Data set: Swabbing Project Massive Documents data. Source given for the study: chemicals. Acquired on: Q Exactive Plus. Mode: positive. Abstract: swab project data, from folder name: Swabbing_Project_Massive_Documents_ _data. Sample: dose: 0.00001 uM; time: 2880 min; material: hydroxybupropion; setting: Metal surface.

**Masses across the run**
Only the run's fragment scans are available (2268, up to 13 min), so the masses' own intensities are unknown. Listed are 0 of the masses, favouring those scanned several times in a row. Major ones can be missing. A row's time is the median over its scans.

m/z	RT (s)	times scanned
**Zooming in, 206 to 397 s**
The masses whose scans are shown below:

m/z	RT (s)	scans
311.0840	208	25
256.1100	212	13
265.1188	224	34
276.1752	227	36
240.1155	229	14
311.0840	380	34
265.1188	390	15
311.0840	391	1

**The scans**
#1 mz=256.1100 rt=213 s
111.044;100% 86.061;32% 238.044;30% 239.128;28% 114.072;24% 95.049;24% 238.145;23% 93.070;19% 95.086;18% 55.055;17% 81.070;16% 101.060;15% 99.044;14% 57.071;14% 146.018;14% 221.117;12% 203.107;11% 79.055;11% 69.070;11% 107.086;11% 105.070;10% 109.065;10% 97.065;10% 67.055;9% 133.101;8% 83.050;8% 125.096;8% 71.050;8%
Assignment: Small ions: 133.101 C10H13+, 107.086 C8H11+, 105.070 C8H9+, 95.086 C7H11+, 93.070 C7H9+, 86.061 C4H8NO+, 81.070 C6H9+, 79.055 C6H7+, 71.050 C4H7O+, 69.070 C5H9+, 67.055 C5H7+, 57.071 C4H9+, 55.055 C4H7+. No confident formula. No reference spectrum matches.

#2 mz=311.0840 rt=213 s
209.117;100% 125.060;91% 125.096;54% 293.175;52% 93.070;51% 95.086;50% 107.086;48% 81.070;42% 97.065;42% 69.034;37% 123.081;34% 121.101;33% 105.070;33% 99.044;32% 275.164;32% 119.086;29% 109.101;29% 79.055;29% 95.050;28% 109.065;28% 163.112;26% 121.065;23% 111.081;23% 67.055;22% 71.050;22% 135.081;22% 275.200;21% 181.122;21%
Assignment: Tentatively Sulfadimethoxine, COc1cc(NS(=O)(=O)c2ccc(N)cc2)nc(OC)n1 or a related isomer (C12H14N4O4S, [M+H]+). A better scan would help confirm this. Estimated probability 0.62.
Possible structures for C12H14N4O4S [M+H]+ (probability):
- Sulfadimethoxine, COc1cc(NS(=O)(=O)c2ccc(N)cc2)nc(OC)n1, p=0.27
- Sulfadoxine, COc1ncnc(NS(=O)(=O)c2ccc(N)cc2)c1OC, p=0.06
- sulphamoprine, COc1cc(OC)nc(NS(=O)(=O)c2ccc(N)cc2)n1, p=0.04
- something else, p=0.63
Assigned peaks:
- 209.117: C10H15N3O2+•
- 181.122: C9H15N3O+•
- 135.081: C9H11O+ (loss of C3H4N4O3S)
- 125.096: C8H13O+ (loss of C4H2N4O3S)
- 125.060: C7H9O2+ (loss of C5H6N4O2S)
- 121.101: C9H13+ (loss of C3H2N4O4S)
- 121.065: C8H9O+ (loss of C4H6N4O3S)
- 119.086: C9H11+ (loss of C3H4N4O4S)
- 111.081: C7H11O+
- 109.101: C8H13+
- 109.065: C7H9O+
- 107.086: C8H11+
- 105.070: C8H9+
- 99.044: C5H7O2+
- 97.065: C6H9O+
- 95.086: C7H11+
- 95.050: C6H7O+
- 93.070: C7H9+
- 81.070: C6H9+
- 79.055: C6H7+
- 71.050: C4H7O+
- 69.034: C4H5O+
- 67.055: C5H7+

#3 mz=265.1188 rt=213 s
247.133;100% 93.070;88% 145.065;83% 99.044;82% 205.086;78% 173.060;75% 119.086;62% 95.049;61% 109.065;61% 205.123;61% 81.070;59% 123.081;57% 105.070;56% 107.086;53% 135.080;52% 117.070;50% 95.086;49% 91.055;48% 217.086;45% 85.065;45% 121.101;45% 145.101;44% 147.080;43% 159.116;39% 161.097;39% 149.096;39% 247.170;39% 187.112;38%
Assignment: Best ion formula, uncertain: C13H17N2O4+. Estimated probability 0.60.
Assigned peaks:
- 205.086: C12H13O3+ (loss of CH4N2O)
- 173.060: C11H9O2+ (loss of C2H8N2O2)
- 161.097: C11H13O+ (loss of C2H4N2O3)
- 159.116: C12H15+ (loss of CH2N2O4)
- 149.096: C10H13O+ (loss of C3H4N2O3)
- 147.080: C10H11O+ (loss of C3H6N2O3)
- 145.101: C11H13+ (loss of C2H4N2O4)
- 145.065: C10H9O+ (loss of C3H8N2O3)
- 135.080: C9H11O+ (loss of C4H6N2O3)
- 121.101: C9H13+ (loss of C4H4N2O4)
- 119.086: C9H11+ (loss of C4H6N2O4)
- 117.070: C9H9+ (loss of C4H8N2O4)
- 109.065: C7H9O+ (loss of C6H8N2O3)
- 107.086: C8H11+ (loss of C5H6N2O4)
- 105.070: C8H9+ (loss of C5H8N2O4)
- 99.044: C5H7O2+ (loss of C8H10N2O2)
- 95.086: C7H11+ (loss of C6H6N2O4)
- 95.049: C6H7O+ (loss of C7H10N2O3)
- 93.070: C7H9+ (loss of C6H8N2O4)
- 91.055: C7H7+ (loss of C6H10N2O4)
- 85.065: C5H9O+ (loss of C8H8N2O3)
- 81.070: C6H9+ (loss of C7H8N2O4)

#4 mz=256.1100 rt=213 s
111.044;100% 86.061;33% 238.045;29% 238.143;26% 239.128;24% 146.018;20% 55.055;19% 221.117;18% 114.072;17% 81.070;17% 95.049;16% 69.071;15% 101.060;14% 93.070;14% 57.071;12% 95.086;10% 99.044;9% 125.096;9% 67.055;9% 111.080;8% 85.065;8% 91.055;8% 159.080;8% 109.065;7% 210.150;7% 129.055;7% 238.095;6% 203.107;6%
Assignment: Small ions: 95.086 C7H11+, 93.070 C7H9+, 91.055 C7H7+, 86.061 C4H8NO+, 81.070 C6H9+, 69.071 C5H9+, 67.055 C5H7+, 57.071 C4H9+, 55.055 C4H7+. No confident formula. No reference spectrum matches.

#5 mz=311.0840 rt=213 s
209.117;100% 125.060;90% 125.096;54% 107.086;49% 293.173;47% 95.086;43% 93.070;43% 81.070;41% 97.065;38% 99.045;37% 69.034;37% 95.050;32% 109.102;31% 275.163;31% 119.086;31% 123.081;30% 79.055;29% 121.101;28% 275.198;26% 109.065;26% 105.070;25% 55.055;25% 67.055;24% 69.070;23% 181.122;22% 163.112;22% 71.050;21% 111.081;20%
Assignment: Tentatively Sulfadimethoxine, COc1cc(NS(=O)(=O)c2ccc(N)cc2)nc(OC)n1 or a related isomer (C12H14N4O4S, [M+H]+). A better scan would help confirm this. Estimated probability 0.68.
Possible structures for C12H14N4O4S [M+H]+ (probability):
- Sulfadimethoxine, COc1cc(NS(=O)(=O)c2ccc(N)cc2)nc(OC)n1, p=0.31
- Sulfadoxine, COc1ncnc(NS(=O)(=O)c2ccc(N)cc2)c1OC, p=0.06
- sulphamoprine, COc1cc(OC)nc(NS(=O)(=O)c2ccc(N)cc2)n1, p=0.05
- something else, p=0.58
Assigned peaks:
- 209.117: C10H15N3O2+•
- 181.122: C9H15N3O+•
- 125.096: C8H13O+ (loss of C4H2N4O3S)
- 125.060: C7H9O2+ (loss of C5H6N4O2S)
- 121.101: C9H13+ (loss of C3H2N4O4S)
- 119.086: C9H11+ (loss of C3H4N4O4S)
- 111.081: C7H11O+
- 109.102: C8H13+
- 109.065: C7H9O+
- 107.086: C8H11+
- 105.070: C8H9+
- 99.045: C5H7O2+
- 97.065: C6H9O+
- 95.086: C7H11+
- 95.050: C6H7O+
- 93.070: C7H9+
- 81.070: C6H9+
- 79.055: C6H7+
- 71.050: C4H7O+
- 69.070: C5H9+
- 69.034: C4H5O+
- 67.055: C5H7+
- 55.055: C4H7+

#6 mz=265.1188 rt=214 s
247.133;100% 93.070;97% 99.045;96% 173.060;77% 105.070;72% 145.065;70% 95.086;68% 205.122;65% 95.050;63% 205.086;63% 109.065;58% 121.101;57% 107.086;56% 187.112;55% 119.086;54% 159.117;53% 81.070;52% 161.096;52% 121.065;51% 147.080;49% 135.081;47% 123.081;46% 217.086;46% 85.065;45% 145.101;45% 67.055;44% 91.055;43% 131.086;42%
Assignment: Best ion formula, uncertain: C13H17N2O4+. Estimated probability 0.60.
Assigned peaks:
- 205.086: C12H13O3+ (loss of CH4N2O)
- 173.060: C11H9O2+ (loss of C2H8N2O2)
- 161.096: C11H13O+ (loss of C2H4N2O3)
- 159.117: C12H15+ (loss of CH2N2O4)
- 147.080: C10H11O+ (loss of C3H6N2O3)
- 145.101: C11H13+ (loss of C2H4N2O4)
- 145.065: C10H9O+ (loss of C3H8N2O3)
- 135.081: C9H11O+ (loss of C4H6N2O3)
- 131.086: C10H11+ (loss of C3H6N2O4)
- 121.101: C9H13+ (loss of C4H4N2O4)
- 121.065: C8H9O+ (loss of C5H8N2O3)
- 119.086: C9H11+ (loss of C4H6N2O4)
- 109.065: C7H9O+ (loss of C6H8N2O3)
- 107.086: C8H11+ (loss of C5H6N2O4)
- 105.070: C8H9+ (loss of C5H8N2O4)
- 99.045: C5H7O2+ (loss of C8H10N2O2)
- 95.086: C7H11+ (loss of C6H6N2O4)
- 95.050: C6H7O+ (loss of C7H10N2O3)
- 93.070: C7H9+ (loss of C6H8N2O4)
- 91.055: C7H7+ (loss of C6H10N2O4)
- 85.065: C5H9O+ (loss of C8H8N2O3)
- 81.070: C6H9+ (loss of C7H8N2O4)
- 67.055: C5H7+ (loss of C8H10N2O4)

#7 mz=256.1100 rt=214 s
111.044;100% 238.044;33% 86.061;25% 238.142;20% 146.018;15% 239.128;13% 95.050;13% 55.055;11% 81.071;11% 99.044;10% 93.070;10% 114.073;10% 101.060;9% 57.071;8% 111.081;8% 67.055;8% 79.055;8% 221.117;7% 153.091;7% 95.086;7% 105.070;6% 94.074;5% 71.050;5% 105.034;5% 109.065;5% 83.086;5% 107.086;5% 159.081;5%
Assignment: Small ions: 105.070 C8H9+, 95.086 C7H11+, 93.070 C7H9+, 86.061 C4H8NO+, 81.071 C6H9+, 79.055 C6H7+, 67.055 C5H7+, 57.071 C4H9+, 55.055 C4H7+. No confident formula. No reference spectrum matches.

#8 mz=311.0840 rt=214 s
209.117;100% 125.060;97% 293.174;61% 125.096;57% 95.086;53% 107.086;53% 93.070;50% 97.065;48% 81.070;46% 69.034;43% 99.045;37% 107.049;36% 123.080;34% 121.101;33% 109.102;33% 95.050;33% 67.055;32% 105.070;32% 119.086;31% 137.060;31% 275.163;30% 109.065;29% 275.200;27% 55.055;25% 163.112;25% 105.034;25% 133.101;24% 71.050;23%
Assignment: Tentatively Sulfadimethoxine, COc1cc(NS(=O)(=O)c2ccc(N)cc2)nc(OC)n1 or a related isomer (C12H14N4O4S, [M+H]+). A better scan would help confirm this. Estimated probability 0.63.
Possible structures for C12H14N4O4S [M+H]+ (probability):
- Sulfadimethoxine, COc1cc(NS(=O)(=O)c2ccc(N)cc2)nc(OC)n1, p=0.27
- Sulfadoxine, COc1ncnc(NS(=O)(=O)c2ccc(N)cc2)c1OC, p=0.06
- sulphamoprine, COc1cc(OC)nc(NS(=O)(=O)c2ccc(N)cc2)n1, p=0.04
- something else, p=0.63
Assigned peaks:
- 209.117: C10H15N3O2+•
- 137.060: C8H9O2+ (loss of C4H6N4O2S)
- 133.101: C10H13+ (loss of C2H2N4O4S)
- 125.096: C8H13O+ (loss of C4H2N4O3S)
- 125.060: C7H9O2+ (loss of C5H6N4O2S)
- 121.101: C9H13+ (loss of C3H2N4O4S)
- 119.086: C9H11+ (loss of C3H4N4O4S)
- 109.102: C8H13+
- 109.065: C7H9O+
- 107.086: C8H11+
- 107.049: C7H7O+
- 105.070: C8H9+
- 105.034: C7H5O+
- 99.045: C5H7O2+
- 97.065: C6H9O+
- 95.086: C7H11+
- 95.050: C6H7O+
- 93.070: C7H9+
- 81.070: C6H9+
- 71.050: C4H7O+
- 69.034: C4H5O+
- 67.055: C5H7+
- 55.055: C4H7+

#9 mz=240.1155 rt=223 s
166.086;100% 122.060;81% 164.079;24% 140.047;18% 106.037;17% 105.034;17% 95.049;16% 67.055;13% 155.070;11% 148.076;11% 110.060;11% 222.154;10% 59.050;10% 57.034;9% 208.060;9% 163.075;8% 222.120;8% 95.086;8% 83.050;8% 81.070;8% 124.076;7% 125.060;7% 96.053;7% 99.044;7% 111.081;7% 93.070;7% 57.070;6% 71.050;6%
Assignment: Small ions: 95.086 C7H11+, 93.070 C7H9+, 83.050 C5H7O+, 81.070 C6H9+, 71.050 C4H7O+, 67.055 C5H7+, 59.050 C3H7O+, 57.070 C4H9+, 57.034 C3H5O+. No confident formula. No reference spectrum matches.

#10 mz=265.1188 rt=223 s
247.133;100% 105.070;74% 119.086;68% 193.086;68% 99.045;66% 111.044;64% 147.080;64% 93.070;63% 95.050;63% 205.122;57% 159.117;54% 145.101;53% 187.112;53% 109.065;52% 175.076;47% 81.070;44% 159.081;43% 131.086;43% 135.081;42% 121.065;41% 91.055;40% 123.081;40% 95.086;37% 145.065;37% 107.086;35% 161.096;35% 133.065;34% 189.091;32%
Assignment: Ion formula C13H17N2O4+; adduct and structure open. Estimated probability 0.93.
Assigned peaks:
- 193.086: C11H13O3+ (loss of C2H4N2O)
- 189.091: C12H13O2+ (loss of CH4N2O2)
- 175.076: C11H11O2+ (loss of C2H6N2O2)
- 161.096: C11H13O+ (loss of C2H4N2O3)
- 159.117: C12H15+ (loss of CH2N2O4)
- 159.081: C11H11O+ (loss of C2H6N2O3)
- 147.080: C10H11O+ (loss of C3H6N2O3)
- 145.101: C11H13+ (loss of C2H4N2O4)
- 145.065: C10H9O+ (loss of C3H8N2O3)
- 135.081: C9H11O+ (loss of C4H6N2O3)
- 133.065: C9H9O+ (loss of C4H8N2O3)
- 131.086: C10H11+ (loss of C3H6N2O4)
- 121.065: C8H9O+ (loss of C5H8N2O3)
- 119.086: C9H11+ (loss of C4H6N2O4)
- 111.044: C6H7O2+ (loss of C7H10N2O2)
- 109.065: C7H9O+ (loss of C6H8N2O3)
- 107.086: C8H11+ (loss of C5H6N2O4)
- 105.070: C8H9+ (loss of C5H8N2O4)
- 99.045: C5H7O2+ (loss of C8H10N2O2)
- 95.086: C7H11+ (loss of C6H6N2O4)
- 95.050: C6H7O+ (loss of C7H10N2O3)
- 93.070: C7H9+ (loss of C6H8N2O4)
- 91.055: C7H7+ (loss of C6H10N2O4)
- 81.070: C6H9+ (loss of C7H8N2O4)

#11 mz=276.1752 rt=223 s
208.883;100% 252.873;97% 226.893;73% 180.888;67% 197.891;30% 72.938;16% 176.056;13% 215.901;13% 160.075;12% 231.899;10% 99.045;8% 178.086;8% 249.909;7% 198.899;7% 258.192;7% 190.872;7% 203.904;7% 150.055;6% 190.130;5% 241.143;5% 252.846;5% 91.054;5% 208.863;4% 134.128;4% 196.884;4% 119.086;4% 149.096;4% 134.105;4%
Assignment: Best ion formula, uncertain: C20H22N+. Much of the strong signal is not assigned to this ion.

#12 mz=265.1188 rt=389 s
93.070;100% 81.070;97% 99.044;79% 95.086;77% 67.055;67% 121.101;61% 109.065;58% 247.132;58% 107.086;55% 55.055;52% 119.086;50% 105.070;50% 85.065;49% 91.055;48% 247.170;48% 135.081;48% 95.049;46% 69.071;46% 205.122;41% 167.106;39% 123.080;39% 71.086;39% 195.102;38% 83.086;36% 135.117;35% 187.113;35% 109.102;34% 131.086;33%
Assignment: Ion formula C13H17N2O4+; adduct and structure open. A better scan would help confirm this. Estimated probability 0.94.
Assigned peaks:
- 195.102: C11H15O3+ (loss of C2H2N2O)
- 167.106: C10H15O2+ (loss of C3H2N2O2)
- 135.117: C10H15+ (loss of C3H2N2O4)
- 135.081: C9H11O+ (loss of C4H6N2O3)
- 131.086: C10H11+ (loss of C3H6N2O4)
- 121.101: C9H13+ (loss of C4H4N2O4)
- 119.086: C9H11+ (loss of C4H6N2O4)
- 109.102: C8H13+ (loss of C5H4N2O4)
- 109.065: C7H9O+ (loss of C6H8N2O3)
- 107.086: C8H11+ (loss of C5H6N2O4)
- 105.070: C8H9+ (loss of C5H8N2O4)
- 99.044: C5H7O2+ (loss of C8H10N2O2)
- 95.086: C7H11+ (loss of C6H6N2O4)
- 95.049: C6H7O+ (loss of C7H10N2O3)
- 93.070: C7H9+ (loss of C6H8N2O4)
- 91.055: C7H7+ (loss of C6H10N2O4)
- 85.065: C5H9O+ (loss of C8H8N2O3)
- 83.086: C6H11+ (loss of C7H6N2O4)
- 81.070: C6H9+ (loss of C7H8N2O4)
- 71.086: C5H11+ (loss of C8H6N2O4)
- 69.071: C5H9+ (loss of C8H8N2O4)
- 67.055: C5H7+ (loss of C8H10N2O4)
- 55.055: C4H7+

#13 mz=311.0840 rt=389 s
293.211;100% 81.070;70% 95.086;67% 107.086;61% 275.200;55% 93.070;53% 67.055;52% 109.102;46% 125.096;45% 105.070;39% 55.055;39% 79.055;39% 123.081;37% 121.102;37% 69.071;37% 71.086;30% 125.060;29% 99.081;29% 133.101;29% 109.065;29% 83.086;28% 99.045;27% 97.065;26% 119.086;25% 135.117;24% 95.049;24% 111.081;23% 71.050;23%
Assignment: Small ions: 119.086 C9H11+, 109.102 C8H13+, 107.086 C8H11+, 105.070 C8H9+, 99.081 C6H11O+, 99.045 C5H7O2+, 95.086 C7H11+, 93.070 C7H9+, 83.086 C6H11+, 81.070 C6H9+, 79.055 C6H7+, 71.086 C5H11+, 71.050 C4H7O+, 69.071 C5H9+, 67.055 C5H7+, 55.055 C4H7+. No confident formula. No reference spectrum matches.

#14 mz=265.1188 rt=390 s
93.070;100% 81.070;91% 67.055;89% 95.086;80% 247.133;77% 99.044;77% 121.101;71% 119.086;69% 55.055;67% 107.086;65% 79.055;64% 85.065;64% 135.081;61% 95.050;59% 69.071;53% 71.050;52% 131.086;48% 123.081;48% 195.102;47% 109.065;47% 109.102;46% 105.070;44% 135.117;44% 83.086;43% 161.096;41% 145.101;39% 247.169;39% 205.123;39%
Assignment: Ion formula C13H17N2O4+; adduct and structure open. A better scan would help confirm this. Estimated probability 0.94.
Assigned peaks:
- 195.102: C11H15O3+ (loss of C2H2N2O)
- 161.096: C11H13O+ (loss of C2H4N2O3)
- 145.101: C11H13+ (loss of C2H4N2O4)
- 135.117: C10H15+ (loss of C3H2N2O4)
- 135.081: C9H11O+ (loss of C4H6N2O3)
- 131.086: C10H11+ (loss of C3H6N2O4)
- 121.101: C9H13+ (loss of C4H4N2O4)
- 119.086: C9H11+ (loss of C4H6N2O4)
- 109.102: C8H13+ (loss of C5H4N2O4)
- 109.065: C7H9O+ (loss of C6H8N2O3)
- 107.086: C8H11+ (loss of C5H6N2O4)
- 105.070: C8H9+ (loss of C5H8N2O4)
- 99.044: C5H7O2+ (loss of C8H10N2O2)
- 95.086: C7H11+ (loss of C6H6N2O4)
- 95.050: C6H7O+ (loss of C7H10N2O3)
- 93.070: C7H9+ (loss of C6H8N2O4)
- 85.065: C5H9O+ (loss of C8H8N2O3)
- 83.086: C6H11+ (loss of C7H6N2O4)
- 81.070: C6H9+ (loss of C7H8N2O4)
- 79.055: C6H7+ (loss of C7H10N2O4)
- 71.050: C4H7O+ (loss of C9H10N2O3)
- 69.071: C5H9+ (loss of C8H8N2O4)
- 67.055: C5H7+ (loss of C8H10N2O4)
- 55.055: C4H7+

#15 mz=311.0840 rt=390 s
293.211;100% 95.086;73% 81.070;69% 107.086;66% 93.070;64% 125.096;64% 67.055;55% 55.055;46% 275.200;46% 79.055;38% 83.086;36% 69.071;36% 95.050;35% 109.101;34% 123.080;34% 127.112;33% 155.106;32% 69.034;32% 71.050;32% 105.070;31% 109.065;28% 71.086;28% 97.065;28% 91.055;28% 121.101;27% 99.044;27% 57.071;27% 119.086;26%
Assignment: Small ions: 119.086 C9H11+, 109.101 C8H13+, 107.086 C8H11+, 105.070 C8H9+, 95.086 C7H11+, 93.070 C7H9+, 91.055 C7H7+, 83.086 C6H11+, 81.070 C6H9+, 79.055 C6H7+, 71.086 C5H11+, 71.050 C4H7O+, 69.071 C5H9+, 69.034 C4H5O+, 67.055 C5H7+, 57.071 C4H9+, 55.055 C4H7+. No confident formula. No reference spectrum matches.

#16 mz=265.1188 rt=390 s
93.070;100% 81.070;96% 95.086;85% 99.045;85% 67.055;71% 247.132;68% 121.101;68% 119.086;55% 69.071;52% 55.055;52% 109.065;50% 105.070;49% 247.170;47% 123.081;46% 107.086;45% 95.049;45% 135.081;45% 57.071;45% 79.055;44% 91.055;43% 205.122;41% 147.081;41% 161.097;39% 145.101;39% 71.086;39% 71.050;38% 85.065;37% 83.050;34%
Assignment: Ion formula C13H17N2O4+; adduct and structure open. A better scan would help confirm this. Estimated probability 0.94.
Assigned peaks:
- 161.097: C11H13O+ (loss of C2H4N2O3)
- 147.081: C10H11O+ (loss of C3H6N2O3)
- 145.101: C11H13+ (loss of C2H4N2O4)
- 135.081: C9H11O+ (loss of C4H6N2O3)
- 121.101: C9H13+ (loss of C4H4N2O4)
- 119.086: C9H11+ (loss of C4H6N2O4)
- 109.065: C7H9O+ (loss of C6H8N2O3)
- 107.086: C8H11+ (loss of C5H6N2O4)
- 105.070: C8H9+ (loss of C5H8N2O4)
- 99.045: C5H7O2+ (loss of C8H10N2O2)
- 95.086: C7H11+ (loss of C6H6N2O4)
- 95.049: C6H7O+ (loss of C7H10N2O3)
- 93.070: C7H9+ (loss of C6H8N2O4)
- 91.055: C7H7+ (loss of C6H10N2O4)
- 85.065: C5H9O+ (loss of C8H8N2O3)
- 83.050: C5H7O+ (loss of C8H10N2O3)
- 81.070: C6H9+ (loss of C7H8N2O4)
- 79.055: C6H7+ (loss of C7H10N2O4)
- 71.086: C5H11+ (loss of C8H6N2O4)
- 71.050: C4H7O+ (loss of C9H10N2O3)
- 69.071: C5H9+ (loss of C8H8N2O4)
- 67.055: C5H7+ (loss of C8H10N2O4)
- 57.071: C4H9+
- 55.055: C4H7+

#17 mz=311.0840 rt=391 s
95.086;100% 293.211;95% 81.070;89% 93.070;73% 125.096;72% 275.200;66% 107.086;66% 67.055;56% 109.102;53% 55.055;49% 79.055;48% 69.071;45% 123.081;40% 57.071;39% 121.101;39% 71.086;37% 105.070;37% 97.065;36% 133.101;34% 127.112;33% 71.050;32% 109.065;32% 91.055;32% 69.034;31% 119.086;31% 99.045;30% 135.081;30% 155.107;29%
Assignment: Small ions: 119.086 C9H11+, 109.102 C8H13+, 107.086 C8H11+, 105.070 C8H9+, 99.045 C5H7O2+, 95.086 C7H11+, 93.070 C7H9+, 91.055 C7H7+, 81.070 C6H9+, 79.055 C6H7+, 71.086 C5H11+, 71.050 C4H7O+, 69.071 C5H9+, 69.034 C4H5O+, 67.055 C5H7+, 57.071 C4H9+, 55.055 C4H7+. No confident formula. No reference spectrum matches.

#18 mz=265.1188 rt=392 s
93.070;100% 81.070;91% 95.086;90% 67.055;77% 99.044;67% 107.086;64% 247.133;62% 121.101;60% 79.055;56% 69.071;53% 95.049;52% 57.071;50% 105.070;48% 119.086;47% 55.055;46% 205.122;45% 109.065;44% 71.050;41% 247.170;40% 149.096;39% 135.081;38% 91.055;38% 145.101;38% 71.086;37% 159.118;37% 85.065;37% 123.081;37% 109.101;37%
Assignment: Ion formula C13H17N2O4+; adduct and structure open. A better scan would help confirm this. Estimated probability 0.94.
Assigned peaks:
- 159.118: C12H15+ (loss of CH2N2O4)
- 149.096: C10H13O+ (loss of C3H4N2O3)
- 145.101: C11H13+ (loss of C2H4N2O4)
- 135.081: C9H11O+ (loss of C4H6N2O3)
- 121.101: C9H13+ (loss of C4H4N2O4)
- 119.086: C9H11+ (loss of C4H6N2O4)
- 109.101: C8H13+ (loss of C5H4N2O4)
- 109.065: C7H9O+ (loss of C6H8N2O3)
- 107.086: C8H11+ (loss of C5H6N2O4)
- 105.070: C8H9+ (loss of C5H8N2O4)
- 99.044: C5H7O2+ (loss of C8H10N2O2)
- 95.086: C7H11+ (loss of C6H6N2O4)
- 95.049: C6H7O+ (loss of C7H10N2O3)
- 93.070: C7H9+ (loss of C6H8N2O4)
- 91.055: C7H7+ (loss of C6H10N2O4)
- 85.065: C5H9O+ (loss of C8H8N2O3)
- 81.070: C6H9+ (loss of C7H8N2O4)
- 79.055: C6H7+ (loss of C7H10N2O4)
- 71.086: C5H11+ (loss of C8H6N2O4)
- 71.050: C4H7O+ (loss of C9H10N2O3)
- 69.071: C5H9+ (loss of C8H8N2O4)
- 67.055: C5H7+ (loss of C8H10N2O4)
- 57.071: C4H9+
- 55.055: C4H7+

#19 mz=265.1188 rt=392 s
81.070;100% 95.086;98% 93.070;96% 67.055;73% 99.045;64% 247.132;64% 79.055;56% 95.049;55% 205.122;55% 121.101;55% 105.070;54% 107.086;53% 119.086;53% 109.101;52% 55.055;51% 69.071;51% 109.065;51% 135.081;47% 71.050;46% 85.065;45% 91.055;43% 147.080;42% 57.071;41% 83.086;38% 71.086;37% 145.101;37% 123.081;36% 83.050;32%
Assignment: Ion formula C13H17N2O4+; adduct and structure open. A better scan would help confirm this. Estimated probability 0.93.
Assigned peaks:
- 147.080: C10H11O+ (loss of C3H6N2O3)
- 145.101: C11H13+ (loss of C2H4N2O4)
- 135.081: C9H11O+ (loss of C4H6N2O3)
- 121.101: C9H13+ (loss of C4H4N2O4)
- 119.086: C9H11+ (loss of C4H6N2O4)
- 109.101: C8H13+ (loss of C5H4N2O4)
- 109.065: C7H9O+ (loss of C6H8N2O3)
- 107.086: C8H11+ (loss of C5H6N2O4)
- 105.070: C8H9+ (loss of C5H8N2O4)
- 99.045: C5H7O2+ (loss of C8H10N2O2)
- 95.086: C7H11+ (loss of C6H6N2O4)
- 95.049: C6H7O+ (loss of C7H10N2O3)
- 93.070: C7H9+ (loss of C6H8N2O4)
- 91.055: C7H7+ (loss of C6H10N2O4)
- 85.065: C5H9O+ (loss of C8H8N2O3)
- 83.086: C6H11+ (loss of C7H6N2O4)
- 83.050: C5H7O+ (loss of C8H10N2O3)
- 81.070: C6H9+ (loss of C7H8N2O4)
- 79.055: C6H7+ (loss of C7H10N2O4)
- 71.086: C5H11+ (loss of C8H6N2O4)
- 71.050: C4H7O+ (loss of C9H10N2O3)
- 69.071: C5H9+ (loss of C8H8N2O4)
- 67.055: C5H7+ (loss of C8H10N2O4)
- 57.071: C4H9+
- 55.055: C4H7+

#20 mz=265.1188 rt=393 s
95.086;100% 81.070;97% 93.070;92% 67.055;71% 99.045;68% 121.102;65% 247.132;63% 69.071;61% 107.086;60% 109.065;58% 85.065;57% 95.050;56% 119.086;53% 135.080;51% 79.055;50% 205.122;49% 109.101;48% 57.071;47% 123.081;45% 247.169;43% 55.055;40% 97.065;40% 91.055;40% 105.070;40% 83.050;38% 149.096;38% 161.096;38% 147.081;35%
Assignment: Ion formula C13H17N2O4+; adduct and structure open. A better scan would help confirm this. Estimated probability 0.94.
Assigned peaks:
- 161.096: C11H13O+ (loss of C2H4N2O3)
- 149.096: C10H13O+ (loss of C3H4N2O3)
- 147.081: C10H11O+ (loss of C3H6N2O3)
- 135.080: C9H11O+ (loss of C4H6N2O3)
- 121.102: C9H13+ (loss of C4H4N2O4)
- 119.086: C9H11+ (loss of C4H6N2O4)
- 109.101: C8H13+ (loss of C5H4N2O4)
- 109.065: C7H9O+ (loss of C6H8N2O3)
- 107.086: C8H11+ (loss of C5H6N2O4)
- 105.070: C8H9+ (loss of C5H8N2O4)
- 99.045: C5H7O2+ (loss of C8H10N2O2)
- 97.065: C6H9O+ (loss of C7H8N2O3)
- 95.086: C7H11+ (loss of C6H6N2O4)
- 95.050: C6H7O+ (loss of C7H10N2O3)
- 93.070: C7H9+ (loss of C6H8N2O4)
- 91.055: C7H7+ (loss of C6H10N2O4)
- 85.065: C5H9O+ (loss of C8H8N2O3)
- 83.050: C5H7O+ (loss of C8H10N2O3)
- 81.070: C6H9+ (loss of C7H8N2O4)
- 79.055: C6H7+ (loss of C7H10N2O4)
- 69.071: C5H9+ (loss of C8H8N2O4)
- 67.055: C5H7+ (loss of C8H10N2O4)
- 57.071: C4H9+
- 55.055: C4H7+

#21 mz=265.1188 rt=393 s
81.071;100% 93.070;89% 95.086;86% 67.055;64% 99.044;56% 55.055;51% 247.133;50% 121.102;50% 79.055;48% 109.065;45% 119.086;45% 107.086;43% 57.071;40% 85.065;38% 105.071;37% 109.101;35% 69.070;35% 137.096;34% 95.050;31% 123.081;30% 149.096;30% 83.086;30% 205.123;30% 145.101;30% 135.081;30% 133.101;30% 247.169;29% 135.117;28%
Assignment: Ion formula C13H17N2O4+; adduct and structure open. A better scan would help confirm this. Estimated probability 0.94.
Assigned peaks:
- 149.096: C10H13O+ (loss of C3H4N2O3)
- 145.101: C11H13+ (loss of C2H4N2O4)
- 137.096: C9H13O+ (loss of C4H4N2O3)
- 135.117: C10H15+ (loss of C3H2N2O4)
- 135.081: C9H11O+ (loss of C4H6N2O3)
- 133.101: C10H13+ (loss of C3H4N2O4)
- 121.102: C9H13+ (loss of C4H4N2O4)
- 119.086: C9H11+ (loss of C4H6N2O4)
- 109.101: C8H13+ (loss of C5H4N2O4)
- 109.065: C7H9O+ (loss of C6H8N2O3)
- 107.086: C8H11+ (loss of C5H6N2O4)
- 105.071: C8H9+ (loss of C5H8N2O4)
- 99.044: C5H7O2+ (loss of C8H10N2O2)
- 95.086: C7H11+ (loss of C6H6N2O4)
- 95.050: C6H7O+ (loss of C7H10N2O3)
- 93.070: C7H9+ (loss of C6H8N2O4)
- 85.065: C5H9O+ (loss of C8H8N2O3)
- 83.086: C6H11+ (loss of C7H6N2O4)
- 81.071: C6H9+ (loss of C7H8N2O4)
- 79.055: C6H7+ (loss of C7H10N2O4)
- 69.070: C5H9+ (loss of C8H8N2O4)
- 67.055: C5H7+ (loss of C8H10N2O4)
- 57.071: C4H9+
- 55.055: C4H7+

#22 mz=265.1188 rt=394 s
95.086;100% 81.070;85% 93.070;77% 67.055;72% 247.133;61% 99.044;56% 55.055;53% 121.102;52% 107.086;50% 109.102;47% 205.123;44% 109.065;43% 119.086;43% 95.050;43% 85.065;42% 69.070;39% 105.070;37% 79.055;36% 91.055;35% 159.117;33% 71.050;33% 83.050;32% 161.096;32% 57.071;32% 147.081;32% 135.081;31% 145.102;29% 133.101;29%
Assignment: Ion formula C13H17N2O4+; adduct and structure open. A better scan would help confirm this. Estimated probability 0.93.
Assigned peaks:
- 161.096: C11H13O+ (loss of C2H4N2O3)
- 159.117: C12H15+ (loss of CH2N2O4)
- 147.081: C10H11O+ (loss of C3H6N2O3)
- 145.102: C11H13+ (loss of C2H4N2O4)
- 135.081: C9H11O+ (loss of C4H6N2O3)
- 133.101: C10H13+ (loss of C3H4N2O4)
- 121.102: C9H13+ (loss of C4H4N2O4)
- 119.086: C9H11+ (loss of C4H6N2O4)
- 109.102: C8H13+ (loss of C5H4N2O4)
- 109.065: C7H9O+ (loss of C6H8N2O3)
- 107.086: C8H11+ (loss of C5H6N2O4)
- 105.070: C8H9+ (loss of C5H8N2O4)
- 99.044: C5H7O2+ (loss of C8H10N2O2)
- 95.086: C7H11+ (loss of C6H6N2O4)
- 95.050: C6H7O+ (loss of C7H10N2O3)
- 93.070: C7H9+ (loss of C6H8N2O4)
- 91.055: C7H7+ (loss of C6H10N2O4)
- 85.065: C5H9O+ (loss of C8H8N2O3)
- 83.050: C5H7O+ (loss of C8H10N2O3)
- 81.070: C6H9+ (loss of C7H8N2O4)
- 79.055: C6H7+ (loss of C7H10N2O4)
- 71.050: C4H7O+ (loss of C9H10N2O3)
- 69.070: C5H9+ (loss of C8H8N2O4)
- 67.055: C5H7+ (loss of C8H10N2O4)
- 57.071: C4H9+
- 55.055: C4H7+

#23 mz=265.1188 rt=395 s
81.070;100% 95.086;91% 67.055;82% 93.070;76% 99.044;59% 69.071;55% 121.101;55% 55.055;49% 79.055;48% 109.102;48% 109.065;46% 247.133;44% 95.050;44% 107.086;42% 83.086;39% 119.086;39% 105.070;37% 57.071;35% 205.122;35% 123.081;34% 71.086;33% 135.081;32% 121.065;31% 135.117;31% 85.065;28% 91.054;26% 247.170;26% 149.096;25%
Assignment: Ion formula C13H17N2O4+; adduct and structure open. A better scan would help confirm this. Estimated probability 0.93.
Assigned peaks:
- 149.096: C10H13O+ (loss of C3H4N2O3)
- 135.117: C10H15+ (loss of C3H2N2O4)
- 135.081: C9H11O+ (loss of C4H6N2O3)
- 121.101: C9H13+ (loss of C4H4N2O4)
- 121.065: C8H9O+ (loss of C5H8N2O3)
- 119.086: C9H11+ (loss of C4H6N2O4)
- 109.102: C8H13+ (loss of C5H4N2O4)
- 109.065: C7H9O+ (loss of C6H8N2O3)
- 107.086: C8H11+ (loss of C5H6N2O4)
- 105.070: C8H9+ (loss of C5H8N2O4)
- 99.044: C5H7O2+ (loss of C8H10N2O2)
- 95.086: C7H11+ (loss of C6H6N2O4)
- 95.050: C6H7O+ (loss of C7H10N2O3)
- 93.070: C7H9+ (loss of C6H8N2O4)
- 91.054: C7H7+ (loss of C6H10N2O4)
- 85.065: C5H9O+ (loss of C8H8N2O3)
- 83.086: C6H11+ (loss of C7H6N2O4)
- 81.070: C6H9+ (loss of C7H8N2O4)
- 79.055: C6H7+ (loss of C7H10N2O4)
- 71.086: C5H11+ (loss of C8H6N2O4)
- 69.071: C5H9+ (loss of C8H8N2O4)
- 67.055: C5H7+ (loss of C8H10N2O4)
- 57.071: C4H9+
- 55.055: C4H7+

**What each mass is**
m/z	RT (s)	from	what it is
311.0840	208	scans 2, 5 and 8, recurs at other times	tentatively Sulfadimethoxine or an isomer, C12H14N4O4S [M+H]+, often an added standard (perhaps background, or a peak's tail)
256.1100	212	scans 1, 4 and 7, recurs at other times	unassigned (perhaps background, or a peak's tail)
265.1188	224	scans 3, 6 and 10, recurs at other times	tentatively C13H17N2O4+ (perhaps background, or a peak's tail)
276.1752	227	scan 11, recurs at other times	tentatively C20H22N+ (the spectrum may be mixed) (perhaps background, or a peak's tail)
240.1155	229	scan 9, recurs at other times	unassigned (perhaps background, or a peak's tail)
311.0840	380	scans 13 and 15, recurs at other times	unassigned (perhaps background, or a peak's tail)
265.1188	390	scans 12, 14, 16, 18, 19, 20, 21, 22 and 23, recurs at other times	probably C13H17N2O4+ (perhaps background, or a peak's tail)
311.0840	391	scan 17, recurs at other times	unassigned (perhaps background, or a peak's tail)